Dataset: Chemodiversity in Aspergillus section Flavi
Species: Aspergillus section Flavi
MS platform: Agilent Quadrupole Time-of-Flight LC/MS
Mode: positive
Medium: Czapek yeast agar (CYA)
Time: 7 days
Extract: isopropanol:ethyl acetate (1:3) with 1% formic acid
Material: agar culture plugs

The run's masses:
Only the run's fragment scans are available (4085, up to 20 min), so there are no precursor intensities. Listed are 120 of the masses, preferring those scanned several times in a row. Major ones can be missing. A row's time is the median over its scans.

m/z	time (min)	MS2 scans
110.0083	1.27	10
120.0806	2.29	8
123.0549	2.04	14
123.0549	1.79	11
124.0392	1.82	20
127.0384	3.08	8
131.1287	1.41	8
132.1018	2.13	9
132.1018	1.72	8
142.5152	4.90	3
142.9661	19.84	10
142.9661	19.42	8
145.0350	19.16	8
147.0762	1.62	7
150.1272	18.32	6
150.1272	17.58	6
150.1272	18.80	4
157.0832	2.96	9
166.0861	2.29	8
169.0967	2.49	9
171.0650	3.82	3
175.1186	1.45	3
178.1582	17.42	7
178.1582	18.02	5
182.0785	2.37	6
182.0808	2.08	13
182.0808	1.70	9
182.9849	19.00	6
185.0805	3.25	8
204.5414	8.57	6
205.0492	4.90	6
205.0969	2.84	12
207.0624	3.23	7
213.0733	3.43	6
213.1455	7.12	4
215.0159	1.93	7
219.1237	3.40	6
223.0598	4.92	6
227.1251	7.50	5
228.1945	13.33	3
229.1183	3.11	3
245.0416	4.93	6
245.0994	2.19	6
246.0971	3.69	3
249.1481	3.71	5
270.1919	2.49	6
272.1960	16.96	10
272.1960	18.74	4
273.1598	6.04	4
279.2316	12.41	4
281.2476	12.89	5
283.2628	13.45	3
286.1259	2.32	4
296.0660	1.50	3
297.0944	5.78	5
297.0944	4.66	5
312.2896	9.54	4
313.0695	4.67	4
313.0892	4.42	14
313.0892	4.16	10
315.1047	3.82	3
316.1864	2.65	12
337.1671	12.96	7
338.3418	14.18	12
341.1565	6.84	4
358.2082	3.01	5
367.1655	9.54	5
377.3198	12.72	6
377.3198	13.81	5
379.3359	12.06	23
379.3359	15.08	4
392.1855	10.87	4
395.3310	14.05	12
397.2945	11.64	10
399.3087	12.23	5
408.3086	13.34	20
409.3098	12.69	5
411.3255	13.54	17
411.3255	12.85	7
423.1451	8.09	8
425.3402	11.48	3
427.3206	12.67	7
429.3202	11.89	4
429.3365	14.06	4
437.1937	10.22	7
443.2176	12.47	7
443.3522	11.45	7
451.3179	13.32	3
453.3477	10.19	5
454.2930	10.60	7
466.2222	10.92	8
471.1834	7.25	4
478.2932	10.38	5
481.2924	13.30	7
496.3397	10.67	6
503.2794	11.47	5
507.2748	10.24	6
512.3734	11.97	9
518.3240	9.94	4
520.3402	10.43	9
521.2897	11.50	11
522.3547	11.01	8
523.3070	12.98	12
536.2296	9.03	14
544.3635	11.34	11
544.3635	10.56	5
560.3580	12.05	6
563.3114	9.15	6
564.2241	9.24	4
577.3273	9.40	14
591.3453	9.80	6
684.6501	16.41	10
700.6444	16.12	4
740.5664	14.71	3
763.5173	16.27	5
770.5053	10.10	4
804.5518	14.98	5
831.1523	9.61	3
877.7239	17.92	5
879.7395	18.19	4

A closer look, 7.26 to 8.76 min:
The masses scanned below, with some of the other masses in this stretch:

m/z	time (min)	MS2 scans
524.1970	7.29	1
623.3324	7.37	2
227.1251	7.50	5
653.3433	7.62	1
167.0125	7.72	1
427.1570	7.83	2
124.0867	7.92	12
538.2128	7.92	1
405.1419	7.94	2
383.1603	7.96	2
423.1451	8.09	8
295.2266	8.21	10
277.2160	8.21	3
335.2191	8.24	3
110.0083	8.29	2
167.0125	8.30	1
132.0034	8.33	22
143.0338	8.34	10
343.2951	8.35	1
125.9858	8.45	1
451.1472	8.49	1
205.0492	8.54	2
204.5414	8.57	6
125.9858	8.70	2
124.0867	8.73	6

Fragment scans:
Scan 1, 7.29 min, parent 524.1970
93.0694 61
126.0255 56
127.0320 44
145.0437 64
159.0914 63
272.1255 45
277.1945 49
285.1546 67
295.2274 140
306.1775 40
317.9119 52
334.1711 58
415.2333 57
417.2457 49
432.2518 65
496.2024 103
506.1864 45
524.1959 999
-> Losses from the precursor: H2O to 506.1864, CO to 496.2024. Fragments with one fitting formula: 159.0914 C10H11N2+, 93.0694 C7H9+. Possible markers: 159.0914 (tryptophan immonium).

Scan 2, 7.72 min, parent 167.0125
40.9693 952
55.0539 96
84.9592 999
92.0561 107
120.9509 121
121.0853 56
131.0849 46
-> Likely inorganic or metal-containing ion.

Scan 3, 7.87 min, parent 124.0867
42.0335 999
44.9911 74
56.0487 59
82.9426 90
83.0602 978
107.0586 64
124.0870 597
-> The ion is C6H10N3+.
Annotated peaks:
42.0335: C2H4N+ (loss of C4H6N2)
56.0487: C3H6N+ (loss of C3H4N2)
83.0602: C4H7N2+ (loss of C2H3N)
124.0870: C6H10N3+ (precursor)

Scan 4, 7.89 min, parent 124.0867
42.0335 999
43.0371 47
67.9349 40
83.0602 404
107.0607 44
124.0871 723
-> The ion is C6H10N3+.
Annotated peaks:
42.0335: C2H4N+ (loss of C4H6N2)
83.0602: C4H7N2+ (loss of C2H3N)
107.0607: C6H7N2+ (loss of NH3)
124.0871: C6H10N3+ (precursor)

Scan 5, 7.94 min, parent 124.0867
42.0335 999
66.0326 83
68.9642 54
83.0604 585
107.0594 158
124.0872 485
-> The ion is C6H10N3+.
Annotated peaks:
42.0335: C2H4N+ (loss of C4H6N2)
83.0604: C4H7N2+ (loss of C2H3N)
107.0594: C6H7N2+ (loss of NH3)
124.0872: C6H10N3+ (precursor)

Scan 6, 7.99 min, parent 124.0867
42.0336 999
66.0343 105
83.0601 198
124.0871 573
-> The ion is C6H10N3+.
Annotated peaks:
42.0336: C2H4N+ (loss of C4H6N2)
66.0343: C4H4N+ (loss of C2H6N2)
83.0601: C4H7N2+ (loss of C2H3N)
124.0871: C6H10N3+ (precursor)

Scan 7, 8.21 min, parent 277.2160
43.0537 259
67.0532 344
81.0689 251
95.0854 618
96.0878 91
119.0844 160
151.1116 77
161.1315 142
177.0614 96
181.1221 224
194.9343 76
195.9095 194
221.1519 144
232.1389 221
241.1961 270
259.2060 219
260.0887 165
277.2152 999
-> Likely formula C18H28O2 ([M+H]+, ion C18H29O2+).
Ranked candidates for C18H28O2 [M+H]+:
19-Nor-5-androstenediol, CC12CCC3C4CCC(O)CC4=CCC3C1CCC2O 25%
CC12CCC3C4=C(CCC3C1CCC2O)CC(O)CC4 4%
none of these 71%
Annotated peaks:
43.0537: C3H7+
67.0532: C5H7+
81.0689: C6H9+
95.0854: C7H11+
119.0844: C9H11+
151.1116: C10H15O+
161.1315: C12H17+
181.1221: C11H17O2+ (loss of C7H12)
259.2060: C18H27O+ (loss of H2O)
277.2152: C18H29O2+ (precursor)

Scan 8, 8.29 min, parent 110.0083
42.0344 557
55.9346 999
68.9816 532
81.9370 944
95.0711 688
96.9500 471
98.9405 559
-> Likely inorganic or metal-containing ion.

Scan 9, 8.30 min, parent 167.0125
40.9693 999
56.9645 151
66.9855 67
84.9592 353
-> Likely inorganic or metal-containing ion.

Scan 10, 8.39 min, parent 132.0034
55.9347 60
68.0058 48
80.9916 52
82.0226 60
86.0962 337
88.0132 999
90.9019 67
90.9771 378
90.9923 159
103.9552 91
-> Likely inorganic or metal-containing ion. A better scan would help confirm this.

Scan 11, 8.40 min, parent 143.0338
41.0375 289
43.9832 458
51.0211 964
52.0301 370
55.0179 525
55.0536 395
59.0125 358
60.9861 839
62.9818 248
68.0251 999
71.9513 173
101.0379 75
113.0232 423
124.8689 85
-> Likely formula C6H6O4 ([M+H]+, ion C6H7O4+).
Annotated peaks:
55.0179: C3H3O+ (loss of C3H4O3)
55.0536: C4H7+ (loss of C2O4)
59.0125: C2H3O2+ (loss of C4H4O2)
113.0232: C5H5O3+ (loss of CH2O)

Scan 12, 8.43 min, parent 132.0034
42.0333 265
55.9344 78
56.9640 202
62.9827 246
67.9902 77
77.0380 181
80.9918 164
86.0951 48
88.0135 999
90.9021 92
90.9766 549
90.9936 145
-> Likely inorganic or metal-containing ion. A better scan would help confirm this.

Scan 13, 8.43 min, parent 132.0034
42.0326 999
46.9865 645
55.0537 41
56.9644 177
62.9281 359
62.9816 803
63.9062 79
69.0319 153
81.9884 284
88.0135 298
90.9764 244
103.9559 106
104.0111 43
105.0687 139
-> Likely inorganic or metal-containing ion.

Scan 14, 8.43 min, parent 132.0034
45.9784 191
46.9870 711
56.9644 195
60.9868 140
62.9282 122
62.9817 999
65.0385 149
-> Likely inorganic or metal-containing ion.

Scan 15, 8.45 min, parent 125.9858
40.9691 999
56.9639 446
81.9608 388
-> Likely inorganic or metal-containing ion.

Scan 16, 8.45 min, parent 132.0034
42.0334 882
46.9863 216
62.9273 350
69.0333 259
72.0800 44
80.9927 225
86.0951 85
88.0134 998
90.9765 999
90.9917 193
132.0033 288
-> Likely inorganic or metal-containing ion. A better scan would help confirm this.

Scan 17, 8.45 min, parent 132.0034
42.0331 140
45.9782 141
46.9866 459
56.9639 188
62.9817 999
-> Likely inorganic or metal-containing ion.

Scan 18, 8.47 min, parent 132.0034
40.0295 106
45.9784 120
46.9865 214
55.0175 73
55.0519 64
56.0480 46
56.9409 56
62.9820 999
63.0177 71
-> Likely inorganic or metal-containing ion.

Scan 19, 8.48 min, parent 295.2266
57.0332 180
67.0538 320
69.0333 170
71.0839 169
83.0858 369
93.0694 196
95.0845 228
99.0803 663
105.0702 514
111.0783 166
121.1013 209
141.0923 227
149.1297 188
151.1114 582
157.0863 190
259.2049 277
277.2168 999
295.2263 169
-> Likely formula C18H30O3 ([M+H]+, ion C18H31O3+).
Annotated peaks:
57.0332: C3H5O+
67.0538: C5H7+
69.0333: C4H5O+
83.0858: C6H11+
93.0694: C7H9+
95.0845: C7H11+
99.0803: C6H11O+
105.0702: C8H9+
121.1013: C9H13+
151.1114: C10H15O+
157.0863: C8H13O3+
259.2049: C18H27O+ (loss of 2 H2O)
295.2263: C18H31O3+ (precursor)

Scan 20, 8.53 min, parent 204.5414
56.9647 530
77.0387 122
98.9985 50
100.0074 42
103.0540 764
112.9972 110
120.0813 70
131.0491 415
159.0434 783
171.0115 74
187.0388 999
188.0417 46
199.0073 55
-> Not annotated.

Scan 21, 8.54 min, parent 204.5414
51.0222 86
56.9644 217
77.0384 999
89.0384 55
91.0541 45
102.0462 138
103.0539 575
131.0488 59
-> Unknown.

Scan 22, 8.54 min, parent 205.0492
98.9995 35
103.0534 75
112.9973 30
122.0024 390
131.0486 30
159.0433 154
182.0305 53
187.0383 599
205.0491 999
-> Likely formula C11H8O4 ([M+H]+, ion C11H9O4+). A better scan would help confirm this.
Annotated peaks:
103.0534: C8H7+
131.0486: C9H7O+ (loss of C2H2O3)
159.0433: C10H7O2+ (loss of CH2O2)
187.0383: C11H7O3+ (loss of H2O)
205.0491: C11H9O4+ (precursor)

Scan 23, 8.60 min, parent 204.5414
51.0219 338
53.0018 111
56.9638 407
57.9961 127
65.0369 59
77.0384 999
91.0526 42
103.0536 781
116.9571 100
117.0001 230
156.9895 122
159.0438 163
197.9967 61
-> Unknown.

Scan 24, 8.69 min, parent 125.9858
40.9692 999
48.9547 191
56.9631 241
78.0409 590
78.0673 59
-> Likely inorganic or metal-containing ion.

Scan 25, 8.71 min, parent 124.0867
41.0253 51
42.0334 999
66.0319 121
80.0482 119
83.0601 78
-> Likely formula C6H9N3 ([M+H]+, ion C6H10N3+).
Ranked candidates for C6H9N3 [M+H]+:
2,4,6-trimethyl-1,3,5-triazine, Cc1nc(C)nc(C)n1 18%
none of these 82%
Annotated peaks:
42.0334: C2H4N+ (loss of C4H6N2)
83.0601: C4H7N2+ (loss of C2H3N)

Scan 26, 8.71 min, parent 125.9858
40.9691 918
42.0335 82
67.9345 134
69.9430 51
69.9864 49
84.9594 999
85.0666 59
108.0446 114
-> Likely inorganic or metal-containing ion.

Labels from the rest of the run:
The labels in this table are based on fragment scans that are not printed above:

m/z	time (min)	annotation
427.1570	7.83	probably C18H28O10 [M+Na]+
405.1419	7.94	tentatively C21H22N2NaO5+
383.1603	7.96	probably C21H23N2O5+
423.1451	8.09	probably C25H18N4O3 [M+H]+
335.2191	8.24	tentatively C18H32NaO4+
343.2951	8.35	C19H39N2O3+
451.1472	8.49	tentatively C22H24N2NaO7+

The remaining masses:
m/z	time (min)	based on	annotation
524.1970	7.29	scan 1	unknown
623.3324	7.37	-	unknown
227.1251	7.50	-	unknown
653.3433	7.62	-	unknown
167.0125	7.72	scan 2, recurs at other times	probably an inorganic or metal-containing ion (perhaps background, or a peak's tail)
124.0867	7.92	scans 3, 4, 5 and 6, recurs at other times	C6H10N3+ (perhaps background, or a peak's tail)
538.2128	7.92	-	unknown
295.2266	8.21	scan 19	probably C18H30O3 [M+H]+
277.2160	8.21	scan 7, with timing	probably [M+H-H2O]+ of the molecule that gives 295.2266 (C18H30O3)
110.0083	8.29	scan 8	probably an inorganic or metal-containing ion
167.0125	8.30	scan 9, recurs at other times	probably an inorganic or metal-containing ion (perhaps background, or a peak's tail)
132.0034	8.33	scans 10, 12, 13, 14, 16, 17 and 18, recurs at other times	probably an inorganic or metal-containing ion (perhaps background, or a peak's tail)
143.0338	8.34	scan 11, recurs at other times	probably C6H6O4 [M+H]+ (perhaps background, or a peak's tail)
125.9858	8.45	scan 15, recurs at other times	probably an inorganic or metal-containing ion (perhaps background, or a peak's tail)
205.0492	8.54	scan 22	probably C11H8O4 [M+H]+
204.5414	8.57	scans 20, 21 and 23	unknown
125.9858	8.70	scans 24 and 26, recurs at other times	probably an inorganic or metal-containing ion (perhaps background, or a peak's tail)
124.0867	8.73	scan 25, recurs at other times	probably C6H9N3 [M+H]+ (perhaps background, or a peak's tail)

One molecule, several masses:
- At 8.21 min, 2 masses probably come from one molecule, C18H30O3: 295.2266 [M+H]+ and 277.2160 [M+H-H2O]+.